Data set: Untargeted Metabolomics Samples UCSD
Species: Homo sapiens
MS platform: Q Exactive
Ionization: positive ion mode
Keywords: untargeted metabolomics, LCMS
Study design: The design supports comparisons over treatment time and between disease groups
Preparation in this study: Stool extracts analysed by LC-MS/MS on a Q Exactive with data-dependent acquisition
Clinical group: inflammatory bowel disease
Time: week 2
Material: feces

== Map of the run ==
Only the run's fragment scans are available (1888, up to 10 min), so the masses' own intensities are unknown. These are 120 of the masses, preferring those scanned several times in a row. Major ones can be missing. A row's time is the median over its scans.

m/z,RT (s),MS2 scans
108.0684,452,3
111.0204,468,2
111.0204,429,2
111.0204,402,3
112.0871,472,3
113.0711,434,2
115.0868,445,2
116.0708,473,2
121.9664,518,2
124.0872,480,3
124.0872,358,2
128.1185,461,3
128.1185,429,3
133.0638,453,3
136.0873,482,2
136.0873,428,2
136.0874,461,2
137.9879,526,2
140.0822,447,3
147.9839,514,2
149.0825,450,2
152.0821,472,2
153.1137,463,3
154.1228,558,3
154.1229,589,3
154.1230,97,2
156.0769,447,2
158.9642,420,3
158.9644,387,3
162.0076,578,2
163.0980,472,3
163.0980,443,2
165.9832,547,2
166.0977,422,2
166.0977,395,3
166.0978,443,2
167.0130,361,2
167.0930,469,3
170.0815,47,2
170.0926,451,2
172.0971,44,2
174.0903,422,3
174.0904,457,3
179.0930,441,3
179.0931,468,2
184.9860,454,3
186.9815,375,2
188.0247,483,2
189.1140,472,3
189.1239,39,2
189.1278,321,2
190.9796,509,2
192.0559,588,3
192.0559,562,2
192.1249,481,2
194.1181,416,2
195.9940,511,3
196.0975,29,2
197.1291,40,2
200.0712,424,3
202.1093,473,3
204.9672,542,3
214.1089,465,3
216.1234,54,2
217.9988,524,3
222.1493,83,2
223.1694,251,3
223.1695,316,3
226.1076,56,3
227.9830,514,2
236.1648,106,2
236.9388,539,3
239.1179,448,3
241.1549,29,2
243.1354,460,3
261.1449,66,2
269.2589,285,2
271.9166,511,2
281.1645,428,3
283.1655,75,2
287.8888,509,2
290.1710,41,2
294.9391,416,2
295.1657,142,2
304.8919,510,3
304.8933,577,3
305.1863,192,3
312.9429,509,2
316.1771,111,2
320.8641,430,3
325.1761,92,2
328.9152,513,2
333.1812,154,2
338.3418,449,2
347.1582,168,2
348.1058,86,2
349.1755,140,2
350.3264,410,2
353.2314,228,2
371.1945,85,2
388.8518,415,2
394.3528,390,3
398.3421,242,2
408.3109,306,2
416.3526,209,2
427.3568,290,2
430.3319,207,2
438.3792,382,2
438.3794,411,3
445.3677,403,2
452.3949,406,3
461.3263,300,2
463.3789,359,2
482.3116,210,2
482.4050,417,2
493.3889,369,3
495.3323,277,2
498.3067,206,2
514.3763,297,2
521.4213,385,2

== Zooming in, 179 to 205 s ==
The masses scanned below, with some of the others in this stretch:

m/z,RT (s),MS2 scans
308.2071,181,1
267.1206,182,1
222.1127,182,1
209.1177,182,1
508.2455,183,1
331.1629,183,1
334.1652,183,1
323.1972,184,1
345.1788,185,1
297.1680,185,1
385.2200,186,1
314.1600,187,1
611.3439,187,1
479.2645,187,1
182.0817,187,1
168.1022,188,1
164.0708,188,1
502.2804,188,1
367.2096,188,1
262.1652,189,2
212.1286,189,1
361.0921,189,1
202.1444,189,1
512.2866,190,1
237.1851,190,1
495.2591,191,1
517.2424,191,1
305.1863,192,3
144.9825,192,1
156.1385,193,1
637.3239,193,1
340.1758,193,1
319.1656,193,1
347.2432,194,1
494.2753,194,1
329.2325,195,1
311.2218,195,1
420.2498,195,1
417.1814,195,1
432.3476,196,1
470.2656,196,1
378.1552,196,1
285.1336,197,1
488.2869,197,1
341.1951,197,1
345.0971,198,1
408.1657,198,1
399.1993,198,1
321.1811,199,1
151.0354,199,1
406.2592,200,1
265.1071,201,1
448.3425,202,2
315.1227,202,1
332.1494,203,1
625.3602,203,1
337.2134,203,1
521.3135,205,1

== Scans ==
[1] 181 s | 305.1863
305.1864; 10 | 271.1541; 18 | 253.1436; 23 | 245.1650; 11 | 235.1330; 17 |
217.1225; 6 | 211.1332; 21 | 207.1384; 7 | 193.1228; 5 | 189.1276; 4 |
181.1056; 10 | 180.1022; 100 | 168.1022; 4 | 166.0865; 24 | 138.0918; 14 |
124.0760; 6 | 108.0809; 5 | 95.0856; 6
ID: Ion formula C17H25N2O3+; adduct and structure open. This scan alone may not settle the call.
Annotated peaks: 305.1864 C17H25N2O3+ precursor; 245.1650 C15H21N2O+ (loss of C2H4O2); 235.1330 C14H19O3+ (loss of C3H6N2); 217.1225 C14H17O2+ (loss of C3H8N2O); 211.1332 C12H19O3+ (loss of C5H6N2); 207.1384 C13H19O2+ (loss of C4H6N2O); 193.1228 C12H17O2+; 180.1022 C10H14NO2+; 166.0865 C9H12NO2+; 138.0918 C8H12NO+; 124.0760 C7H10NO+; 108.0809 C7H10N+; 95.0856 C7H11+

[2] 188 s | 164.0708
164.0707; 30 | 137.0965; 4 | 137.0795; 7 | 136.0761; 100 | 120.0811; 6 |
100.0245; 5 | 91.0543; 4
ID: Ion formula C9H10NO2+; adduct and structure open.
Annotated peaks: 164.0707 C9H10NO2+ precursor; 136.0761 C8H10NO+ (loss of CO); 120.0811 C8H10N+ (loss of CO2)

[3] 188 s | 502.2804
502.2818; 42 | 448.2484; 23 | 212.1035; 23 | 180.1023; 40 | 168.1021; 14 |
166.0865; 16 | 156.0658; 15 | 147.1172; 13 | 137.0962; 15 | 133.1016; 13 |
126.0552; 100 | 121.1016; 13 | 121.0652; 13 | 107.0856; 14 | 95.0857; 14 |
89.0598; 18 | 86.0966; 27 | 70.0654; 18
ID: Best ion formula, uncertain: C28H40NO7+.
Annotated peaks: 502.2818 C28H40NO7+ precursor; 448.2484 C28H34NO4+ (loss of 3 H2O); 180.1023 C10H14NO2+; 168.1021 C9H14NO2+; 166.0865 C9H12NO2+; 156.0658 C7H10NO3+; 147.1172 C11H15+; 137.0962 C9H13O+; 133.1016 C10H13+; 126.0552 C6H8NO2+; 121.1016 C9H13+; 121.0652 C8H9O+; 107.0856 C8H11+; 95.0857 C7H11+; 86.0966 C5H12N+; 70.0654 C4H8N+

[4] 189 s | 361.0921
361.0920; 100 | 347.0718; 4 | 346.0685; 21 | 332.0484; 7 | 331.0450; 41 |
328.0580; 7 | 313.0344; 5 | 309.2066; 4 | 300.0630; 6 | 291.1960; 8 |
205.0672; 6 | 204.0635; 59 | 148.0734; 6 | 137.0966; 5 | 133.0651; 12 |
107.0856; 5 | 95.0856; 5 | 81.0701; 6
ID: C18H17O8+; most likely C18H16O8 as [M+H]+. No structure assigned.
Candidates for C18H16O8 [M+H]+, with the chance of each: Sideritoflavone, COc1c(OC)c(O)c2c(=O)cc(-c3ccc(O)c(O)c3)oc2c1OC 13%; something else 87%
Annotated peaks: 361.0920 C18H17O8+ precursor; 346.0685 C17H14O8+•; 331.0450 C16H11O8+ (loss of C2H6); 328.0580 C17H12O7+•; 313.0344 C16H9O7+; 300.0630 C16H12O6+•; 133.0651 C9H9O+; 107.0856 C8H11+; 95.0856 C7H11+; 81.0701 C6H9+

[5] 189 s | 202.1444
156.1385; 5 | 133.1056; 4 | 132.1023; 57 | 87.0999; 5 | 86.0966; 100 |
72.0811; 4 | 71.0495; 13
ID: C10H20NO3+; most likely C10H19NO3 as [M+H]+. No structure assigned. Class: Carboxylic acids and derivatives.
Annotated peaks: 156.1385 C9H18NO+ (loss of CH2O2); 132.1023 C6H14NO2+ (loss of C4H6O); 86.0966 C5H12N+; 72.0811 C4H10N+; 71.0495 C4H7O+

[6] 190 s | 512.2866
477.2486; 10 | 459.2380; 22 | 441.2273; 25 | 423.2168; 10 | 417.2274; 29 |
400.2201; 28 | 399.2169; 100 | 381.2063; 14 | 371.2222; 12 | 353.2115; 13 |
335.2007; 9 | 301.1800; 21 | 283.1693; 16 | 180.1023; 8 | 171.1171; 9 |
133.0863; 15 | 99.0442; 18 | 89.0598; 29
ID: C26H42NO9+; most likely C26H38O9 as [M+NH4]+. No structure assigned.
Annotated peaks: 477.2486 C26H37O8+ (loss of H2O + NH3); 459.2380 C26H35O7+ (loss of 2 H2O + NH3); 441.2273 C26H33O6+; 423.2168 C26H31O5+; 417.2274 C24H33O6+; 399.2169 C24H31O5+; 381.2063 C24H29O4+; 371.2222 C23H31O4+; 353.2115 C23H29O3+; 335.2007 C23H27O2+; 301.1800 C19H25O3+; 180.1023 C10H14NO2+; 171.1171 C13H15+; 133.0863 C6H13O3+; 99.0442 C5H7O2+; 89.0598 C4H9O2+

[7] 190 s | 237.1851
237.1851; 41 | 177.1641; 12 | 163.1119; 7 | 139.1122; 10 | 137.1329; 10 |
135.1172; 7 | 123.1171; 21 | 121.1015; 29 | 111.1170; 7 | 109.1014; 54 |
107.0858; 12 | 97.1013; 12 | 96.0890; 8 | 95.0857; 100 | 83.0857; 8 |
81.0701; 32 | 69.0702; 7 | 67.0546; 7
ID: C15H25O2+; most likely C15H24O2 as [M+H]+. No structure assigned.
Annotated peaks: 237.1851 C15H25O2+ precursor; 177.1641 C13H21+ (loss of C2H4O2); 163.1119 C11H15O+ (loss of C4H10O); 139.1122 C9H15O+ (loss of C6H10O); 137.1329 C10H17+; 135.1172 C10H15+; 123.1171 C9H15+; 121.1015 C9H13+; 111.1170 C8H15+; 109.1014 C8H13+; 107.0858 C8H11+; 97.1013 C7H13+; 95.0857 C7H11+; 83.0857 C6H11+; 81.0701 C6H9+; 69.0702 C5H9+; 67.0546 C5H7+

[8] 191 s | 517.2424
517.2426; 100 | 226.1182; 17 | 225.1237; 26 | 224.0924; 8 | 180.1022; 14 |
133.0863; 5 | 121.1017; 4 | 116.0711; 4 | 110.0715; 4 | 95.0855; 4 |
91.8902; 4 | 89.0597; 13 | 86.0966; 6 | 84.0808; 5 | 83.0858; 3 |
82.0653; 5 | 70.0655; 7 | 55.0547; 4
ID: Elutes with scan 6, and together they fit one molecule, C26H38O9, as [M+NH4]+ there and [M+Na]+ here. From this scan alone: By mass alone: 133.0863 C6H13O3+, 121.1017 C9H13+, 116.0711 C5H10NO2+, 110.0715 C5H8N3+, 95.0855 C7H11+, 89.0597 C4H9O2+, 86.0966 C5H12N+, 84.0808 C5H10N+, 83.0858 C6H11+, 82.0653 C5H8N+, 70.0655 C4H8N+, 55.0547 C4H7+. Possible markers: 133.0863 (polyethylene glycol unit), 89.0597 (polyethylene glycol unit), 86.0966 (leucine or isoleucine immonium).

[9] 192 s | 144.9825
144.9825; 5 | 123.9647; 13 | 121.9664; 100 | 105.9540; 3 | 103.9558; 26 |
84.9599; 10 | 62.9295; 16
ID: Reads as inorganic or metal-containing ion.

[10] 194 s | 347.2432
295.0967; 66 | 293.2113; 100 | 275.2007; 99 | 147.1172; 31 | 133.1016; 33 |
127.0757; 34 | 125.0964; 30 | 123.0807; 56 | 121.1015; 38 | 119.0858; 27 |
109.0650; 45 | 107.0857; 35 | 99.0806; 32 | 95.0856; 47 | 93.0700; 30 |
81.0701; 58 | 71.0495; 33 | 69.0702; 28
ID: C18H35O6+; most likely C18H34O6 as [M+H]+. No structure assigned. Class: Fatty Acyls.
Annotated peaks: 293.2113 C18H29O3+ (loss of 3 H2O); 275.2007 C18H27O2+; 147.1172 C11H15+; 133.1016 C10H13+; 127.0757 C7H11O2+; 125.0964 C8H13O+; 123.0807 C8H11O+; 121.1015 C9H13+; 119.0858 C9H11+; 109.0650 C7H9O+; 107.0857 C8H11+; 99.0806 C6H11O+; 95.0856 C7H11+; 93.0700 C7H9+; 81.0701 C6H9+; 71.0495 C4H7O+; 69.0702 C5H9+

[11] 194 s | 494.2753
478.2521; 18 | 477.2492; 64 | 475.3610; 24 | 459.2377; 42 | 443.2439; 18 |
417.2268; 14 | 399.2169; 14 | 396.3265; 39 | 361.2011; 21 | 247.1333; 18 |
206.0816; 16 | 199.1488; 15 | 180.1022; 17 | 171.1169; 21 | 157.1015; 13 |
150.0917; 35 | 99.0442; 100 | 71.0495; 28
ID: Ion formula C26H40NO8+; adduct and structure open.
Annotated peaks: 477.2492 C26H37O8+ (loss of NH3); 459.2377 C26H35O7+ (loss of H2O + NH3); 417.2268 C24H33O6+ (loss of C2H7NO2); 399.2169 C24H31O5+; 361.2011 C21H29O5+; 247.1333 C15H19O3+; 206.0816 C11H12NO3+; 199.1488 C15H19+; 180.1022 C10H14NO2+; 171.1169 C13H15+; 157.1015 C12H13+; 150.0917 C9H12NO+; 99.0442 C5H7O2+; 71.0495 C4H7O+

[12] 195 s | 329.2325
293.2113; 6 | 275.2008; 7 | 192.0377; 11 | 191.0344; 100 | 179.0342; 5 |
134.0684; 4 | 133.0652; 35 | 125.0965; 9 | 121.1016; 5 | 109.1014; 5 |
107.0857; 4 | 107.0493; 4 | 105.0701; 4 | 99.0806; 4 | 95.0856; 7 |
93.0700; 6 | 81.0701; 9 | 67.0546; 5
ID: Best ion formula, uncertain: C18H33O5+. Much of the strong signal is not assigned to this ion.

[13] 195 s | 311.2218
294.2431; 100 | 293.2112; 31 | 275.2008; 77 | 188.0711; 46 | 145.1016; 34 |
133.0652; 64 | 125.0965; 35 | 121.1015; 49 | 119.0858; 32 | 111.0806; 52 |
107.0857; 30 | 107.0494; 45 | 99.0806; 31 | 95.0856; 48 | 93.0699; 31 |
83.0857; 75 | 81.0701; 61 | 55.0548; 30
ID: Comes out with scan 10, and the two masses fit one molecule, C18H34O6, as [M+H]+ there and [M+H-2H2O]+ here. So this ion is probably C18H31O4+.
Annotated peaks: 293.2112 C18H29O3+ (loss of H2O); 275.2008 C18H27O2+ (loss of 2 H2O); 145.1016 C11H13+; 133.0652 C9H9O+; 125.0965 C8H13O+; 121.1015 C9H13+; 119.0858 C9H11+; 111.0806 C7H11O+; 107.0857 C8H11+; 107.0494 C7H7O+; 99.0806 C6H11O+; 95.0856 C7H11+; 93.0699 C7H9+; 83.0857 C6H11+; 81.0701 C6H9+; 55.0548 C4H7+

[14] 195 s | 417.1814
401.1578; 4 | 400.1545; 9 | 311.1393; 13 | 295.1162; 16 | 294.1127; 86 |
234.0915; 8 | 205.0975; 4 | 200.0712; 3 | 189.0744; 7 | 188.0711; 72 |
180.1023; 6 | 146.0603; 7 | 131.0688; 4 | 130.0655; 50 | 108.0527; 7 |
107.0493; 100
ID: C25H25N2O4+; most likely C25H24N2O4 as [M+H]+. No structure assigned.
Annotated peaks: 400.1545 C25H22NO4+ (loss of NH3); 311.1393 C18H19N2O3+; 294.1127 C18H16NO3+; 234.0915 C16H12NO+; 205.0975 C11H13N2O2+; 188.0711 C11H10NO2+; 180.1023 C10H14NO2+; 146.0603 C9H8NO+; 130.0655 C9H8N+; 107.0493 C7H7O+

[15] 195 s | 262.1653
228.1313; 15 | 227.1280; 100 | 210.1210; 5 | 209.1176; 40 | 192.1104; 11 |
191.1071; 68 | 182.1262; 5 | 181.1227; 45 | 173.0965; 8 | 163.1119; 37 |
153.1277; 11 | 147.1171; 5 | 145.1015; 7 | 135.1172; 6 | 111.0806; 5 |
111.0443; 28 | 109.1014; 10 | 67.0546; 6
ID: C12H24NO5+; most likely C12H20O5 as [M+NH4]+. No structure assigned.
Annotated peaks: 227.1280 C12H19O4+ (loss of H2O + NH3); 209.1176 C12H17O3+ (loss of 2 H2O + NH3); 191.1071 C12H15O2+; 181.1227 C11H17O2+; 173.0965 C12H13O+; 163.1119 C11H15O+; 153.1277 C10H17O+; 147.1171 C11H15+; 145.1015 C11H13+; 135.1172 C10H15+; 111.0806 C7H11O+; 111.0443 C6H7O2+; 109.1014 C8H13+; 67.0546 C5H7+

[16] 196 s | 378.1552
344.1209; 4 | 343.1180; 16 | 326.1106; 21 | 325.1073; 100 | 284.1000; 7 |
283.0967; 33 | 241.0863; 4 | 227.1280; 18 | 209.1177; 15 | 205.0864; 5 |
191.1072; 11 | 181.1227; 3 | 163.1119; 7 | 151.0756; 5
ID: C19H24NO7+; most likely C19H20O7 as [M+NH4]+. No structure assigned.
Annotated peaks: 343.1180 C19H19O6+ (loss of H2O + NH3); 325.1073 C19H17O5+ (loss of 2 H2O + NH3); 283.0967 C17H15O4+; 227.1280 C12H19O4+; 209.1177 C12H17O3+; 205.0864 C12H13O3+; 191.1072 C12H15O2+; 163.1119 C11H15O+; 151.0756 C9H11O2+

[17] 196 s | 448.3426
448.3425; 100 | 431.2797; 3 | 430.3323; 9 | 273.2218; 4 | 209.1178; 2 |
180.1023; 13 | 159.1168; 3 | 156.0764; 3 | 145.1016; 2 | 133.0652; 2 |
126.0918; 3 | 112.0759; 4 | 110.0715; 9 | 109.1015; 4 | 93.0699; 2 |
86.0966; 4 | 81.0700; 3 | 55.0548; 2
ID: Best ion formula, uncertain: C27H46NO4+.
Annotated peaks: 448.3425 C27H46NO4+ precursor; 430.3323 C27H44NO3+ (loss of H2O); 273.2218 C19H29O+; 209.1178 C12H17O3+; 180.1023 C10H14NO2+; 159.1168 C12H15+; 145.1016 C11H13+; 133.0652 C9H9O+; 126.0918 C7H12NO+; 112.0759 C6H10NO+; 109.1015 C8H13+; 93.0699 C7H9+; 86.0966 C5H12N+; 81.0700 C6H9+; 55.0548 C4H7+

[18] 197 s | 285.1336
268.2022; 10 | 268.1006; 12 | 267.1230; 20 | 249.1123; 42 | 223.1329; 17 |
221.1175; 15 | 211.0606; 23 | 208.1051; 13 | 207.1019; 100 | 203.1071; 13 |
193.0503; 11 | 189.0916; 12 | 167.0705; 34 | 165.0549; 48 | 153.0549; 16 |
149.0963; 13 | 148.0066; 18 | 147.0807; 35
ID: C14H21O6+; most likely C14H20O6 as [M+H]+. No structure assigned.
Candidates for C14H20O6 [M+H]+, with the chance of each: Cc1c(CCCC(C)O)oc(CCC(=O)O)c1C(=O)O 21%; something else 79%
Annotated peaks: 267.1230 C14H19O5+ (loss of H2O); 249.1123 C14H17O4+ (loss of 2 H2O); 223.1329 C13H19O3+ (loss of CH2O3); 221.1175 C13H17O3+ (loss of CH2O2 + H2O); 211.0606 C10H11O5+ (loss of C4H10O); 207.1019 C12H15O3+ (loss of C2H6O3); 203.1071 C13H15O2+; 189.0916 C12H13O2+; 167.0705 C9H11O3+; 165.0549 C9H9O3+; 153.0549 C8H9O3+; 149.0963 C10H13O+; 147.0807 C10H11O+

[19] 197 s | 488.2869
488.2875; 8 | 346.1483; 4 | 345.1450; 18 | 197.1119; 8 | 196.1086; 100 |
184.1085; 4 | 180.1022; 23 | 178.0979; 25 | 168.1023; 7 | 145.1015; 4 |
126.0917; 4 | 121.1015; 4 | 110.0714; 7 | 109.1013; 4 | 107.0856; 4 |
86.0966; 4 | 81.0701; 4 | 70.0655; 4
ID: Ranked ion formulas (unconfirmed): C25H38N5O5+, score 0.15. By mass alone: 110.0714 C5H8N3+.

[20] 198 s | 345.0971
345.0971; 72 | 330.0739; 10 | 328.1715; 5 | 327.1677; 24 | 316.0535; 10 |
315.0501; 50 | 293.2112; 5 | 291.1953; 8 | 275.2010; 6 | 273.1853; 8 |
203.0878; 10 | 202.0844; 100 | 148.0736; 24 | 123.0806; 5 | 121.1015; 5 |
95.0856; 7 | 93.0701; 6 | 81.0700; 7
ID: C18H17O7+; most likely C18H16O7 as [M+H]+. No structure assigned.

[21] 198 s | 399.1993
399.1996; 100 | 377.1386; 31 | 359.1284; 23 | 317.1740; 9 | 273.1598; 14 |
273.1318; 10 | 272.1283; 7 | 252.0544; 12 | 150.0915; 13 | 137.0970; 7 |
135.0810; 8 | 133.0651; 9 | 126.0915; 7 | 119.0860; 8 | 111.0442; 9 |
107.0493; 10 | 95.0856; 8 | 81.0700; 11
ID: By mass alone: 150.0915 C9H12NO+, 135.0810 C9H11O+, 126.0915 C7H12NO+, 119.0860 C9H11+, 111.0442 C6H7O2+, 107.0493 C7H7O+, 95.0856 C7H11+, 81.0700 C6H9+.

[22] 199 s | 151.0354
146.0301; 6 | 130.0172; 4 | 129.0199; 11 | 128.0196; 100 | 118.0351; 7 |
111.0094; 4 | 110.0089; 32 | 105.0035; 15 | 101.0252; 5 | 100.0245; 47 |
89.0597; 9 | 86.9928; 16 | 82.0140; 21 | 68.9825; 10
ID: Likely magnesium adduct ion: MgC5H7N2O2+.

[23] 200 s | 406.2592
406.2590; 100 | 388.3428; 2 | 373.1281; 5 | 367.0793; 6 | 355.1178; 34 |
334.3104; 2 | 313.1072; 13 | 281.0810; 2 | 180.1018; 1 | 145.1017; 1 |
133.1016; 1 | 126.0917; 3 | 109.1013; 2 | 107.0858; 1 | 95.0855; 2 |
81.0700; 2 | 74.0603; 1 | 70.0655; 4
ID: Best ion formula, uncertain: C23H36NO5+. This scan alone may not settle the call.

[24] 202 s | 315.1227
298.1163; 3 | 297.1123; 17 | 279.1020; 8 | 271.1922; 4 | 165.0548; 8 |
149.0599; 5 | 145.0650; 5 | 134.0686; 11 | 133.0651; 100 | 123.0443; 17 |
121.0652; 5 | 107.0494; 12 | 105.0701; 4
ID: Ion formula C18H19O5+; adduct and structure open. Class: Furanoid lignans.
Annotated peaks: 297.1123 C18H17O4+ (loss of H2O); 279.1020 C18H15O3+ (loss of 2 H2O); 165.0548 C9H9O3+; 149.0599 C9H9O2+; 145.0650 C10H9O+; 133.0651 C9H9O+; 123.0443 C7H7O2+; 121.0652 C8H9O+; 107.0494 C7H7O+; 105.0701 C8H9+

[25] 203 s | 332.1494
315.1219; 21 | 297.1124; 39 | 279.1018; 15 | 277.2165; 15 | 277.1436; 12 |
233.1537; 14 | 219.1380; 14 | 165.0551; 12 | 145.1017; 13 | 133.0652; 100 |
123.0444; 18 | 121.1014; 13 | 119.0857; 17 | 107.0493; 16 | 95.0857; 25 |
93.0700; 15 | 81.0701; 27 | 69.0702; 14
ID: Ion formula C18H22NO5+; adduct and structure open. Class: Furanoid lignans.
Annotated peaks: 297.1124 C18H17O4+ (loss of H2O + NH3); 279.1018 C18H15O3+ (loss of 2 H2O + NH3); 277.1436 C16H21O4+ (loss of C2HNO); 233.1537 C15H21O2+ (loss of C3HNO3); 219.1380 C14H19O2+; 165.0551 C9H9O3+; 145.1017 C11H13+; 133.0652 C9H9O+; 123.0444 C7H7O2+; 121.1014 C9H13+; 119.0857 C9H11+; 107.0493 C7H7O+; 95.0857 C7H11+; 93.0700 C7H9+; 81.0701 C6H9+; 69.0702 C5H9+

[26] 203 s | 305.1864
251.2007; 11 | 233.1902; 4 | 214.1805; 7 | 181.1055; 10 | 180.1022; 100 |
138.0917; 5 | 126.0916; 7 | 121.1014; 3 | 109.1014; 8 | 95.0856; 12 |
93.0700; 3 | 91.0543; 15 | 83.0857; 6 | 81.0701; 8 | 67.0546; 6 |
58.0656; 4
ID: C17H25N2O3+; most likely C17H24N2O3 as [M+H]+. No structure assigned. This scan alone may not settle the call.
Annotated peaks: 233.1902 C16H25O+ (loss of CN2O2); 180.1022 C10H14NO2+; 138.0917 C8H12NO+; 126.0916 C7H12NO+; 109.1014 C8H13+; 95.0856 C7H11+; 91.0543 C7H7+; 83.0857 C6H11+; 81.0701 C6H9+; 67.0546 C5H7+

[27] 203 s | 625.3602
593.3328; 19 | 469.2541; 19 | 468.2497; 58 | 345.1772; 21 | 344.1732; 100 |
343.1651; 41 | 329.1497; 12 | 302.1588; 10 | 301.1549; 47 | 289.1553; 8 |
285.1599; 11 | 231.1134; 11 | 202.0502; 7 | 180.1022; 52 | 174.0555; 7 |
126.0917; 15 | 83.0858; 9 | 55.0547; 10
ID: C34H49N4O7+; most likely C34H48N4O7 as [M+H]+. No structure assigned. Class: Tetrapyrroles and derivatives.
Annotated peaks: 593.3328 C33H45N4O6+ (loss of CH4O); 468.2497 C26H34N3O5+; 344.1732 C19H24N2O4+•; 343.1651 C19H23N2O4+; 329.1497 C18H21N2O4+; 301.1549 C17H21N2O3+; 289.1553 C16H21N2O3+; 285.1599 C17H21N2O2+; 231.1134 C13H15N2O2+; 202.0502 C11H8NO3+; 180.1022 C10H14NO2+; 174.0555 C10H8NO2+; 126.0917 C7H12NO+; 83.0858 C6H11+; 55.0547 C4H7+

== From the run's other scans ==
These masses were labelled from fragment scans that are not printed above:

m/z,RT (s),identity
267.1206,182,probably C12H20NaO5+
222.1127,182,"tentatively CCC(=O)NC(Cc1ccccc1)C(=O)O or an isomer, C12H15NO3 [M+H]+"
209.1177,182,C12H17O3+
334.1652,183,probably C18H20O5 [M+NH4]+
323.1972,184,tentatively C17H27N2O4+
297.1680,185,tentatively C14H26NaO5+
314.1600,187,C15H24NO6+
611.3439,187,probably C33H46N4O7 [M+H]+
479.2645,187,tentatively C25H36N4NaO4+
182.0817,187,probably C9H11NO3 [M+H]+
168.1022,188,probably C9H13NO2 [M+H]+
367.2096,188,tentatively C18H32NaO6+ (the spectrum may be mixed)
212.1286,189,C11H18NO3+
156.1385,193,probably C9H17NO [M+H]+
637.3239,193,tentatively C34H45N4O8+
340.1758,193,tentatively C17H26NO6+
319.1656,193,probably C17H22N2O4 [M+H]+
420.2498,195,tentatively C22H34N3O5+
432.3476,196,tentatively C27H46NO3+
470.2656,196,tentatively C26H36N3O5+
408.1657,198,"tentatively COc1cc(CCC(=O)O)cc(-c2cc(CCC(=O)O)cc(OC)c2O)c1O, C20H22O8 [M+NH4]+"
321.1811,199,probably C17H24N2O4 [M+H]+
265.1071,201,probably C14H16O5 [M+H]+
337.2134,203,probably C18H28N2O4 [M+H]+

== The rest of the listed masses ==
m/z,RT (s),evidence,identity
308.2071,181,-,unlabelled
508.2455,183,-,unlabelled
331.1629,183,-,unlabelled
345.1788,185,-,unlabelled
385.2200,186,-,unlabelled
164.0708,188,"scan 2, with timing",probably [M+H-H2O]+ of the molecule that gives 182.0817 (C9H11NO3)
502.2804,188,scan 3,tentatively C28H40NO7+
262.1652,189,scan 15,probably C12H20O5 [M+NH4]+
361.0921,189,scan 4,probably C18H16O8 [M+H]+
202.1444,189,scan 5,probably C10H19NO3 [M+H]+
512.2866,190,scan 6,probably C26H38O9 [M+NH4]+
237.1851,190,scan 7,probably C15H24O2 [M+H]+
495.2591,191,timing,probably [M+H]+ of the molecule that gives 512.2866 (C26H38O9)
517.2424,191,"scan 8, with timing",probably [M+Na]+ of the molecule that gives 512.2866 (C26H38O9)
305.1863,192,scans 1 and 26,probably C17H24N2O3 [M+H]+
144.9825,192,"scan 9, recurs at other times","probably an inorganic or metal-containing ion (perhaps background, or a peak's tail)"
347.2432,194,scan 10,probably C18H34O6 [M+H]+
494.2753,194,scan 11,C26H40NO8+
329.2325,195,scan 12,tentatively C18H33O5+ (the spectrum may be mixed)
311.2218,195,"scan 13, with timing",probably [M+H-2H2O]+ of the molecule that gives 347.2432 (C18H34O6)
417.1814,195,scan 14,probably C25H24N2O4 [M+H]+
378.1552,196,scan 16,probably C19H20O7 [M+NH4]+
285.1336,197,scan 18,probably C14H20O6 [M+H]+
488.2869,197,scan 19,unlabelled
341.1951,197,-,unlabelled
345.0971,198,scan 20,probably C18H16O7 [M+H]+
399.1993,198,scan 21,unlabelled
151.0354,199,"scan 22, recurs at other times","probably a magnesium adduct ion (perhaps background, or a peak's tail)"
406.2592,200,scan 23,tentatively C23H36NO5+
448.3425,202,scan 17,tentatively C27H46NO4+
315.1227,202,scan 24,C18H19O5+
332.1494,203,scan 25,C18H22NO5+
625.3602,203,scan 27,probably C34H48N4O7 [M+H]+
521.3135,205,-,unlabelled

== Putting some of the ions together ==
- At 187 s, 2 masses probably come from one molecule, C9H11NO3: 182.0817 [M+H]+ and 164.0708 [M+H-H2O]+.
- At 190 s, 3 masses probably come from one molecule, C26H38O9: 512.2866 [M+NH4]+, 495.2591 [M+H]+ and 517.2424 [M+Na]+.
- At 194 s, 2 masses probably come from one molecule, C18H34O6: 347.2432 [M+H]+ and 311.2218 [M+H-2H2O]+.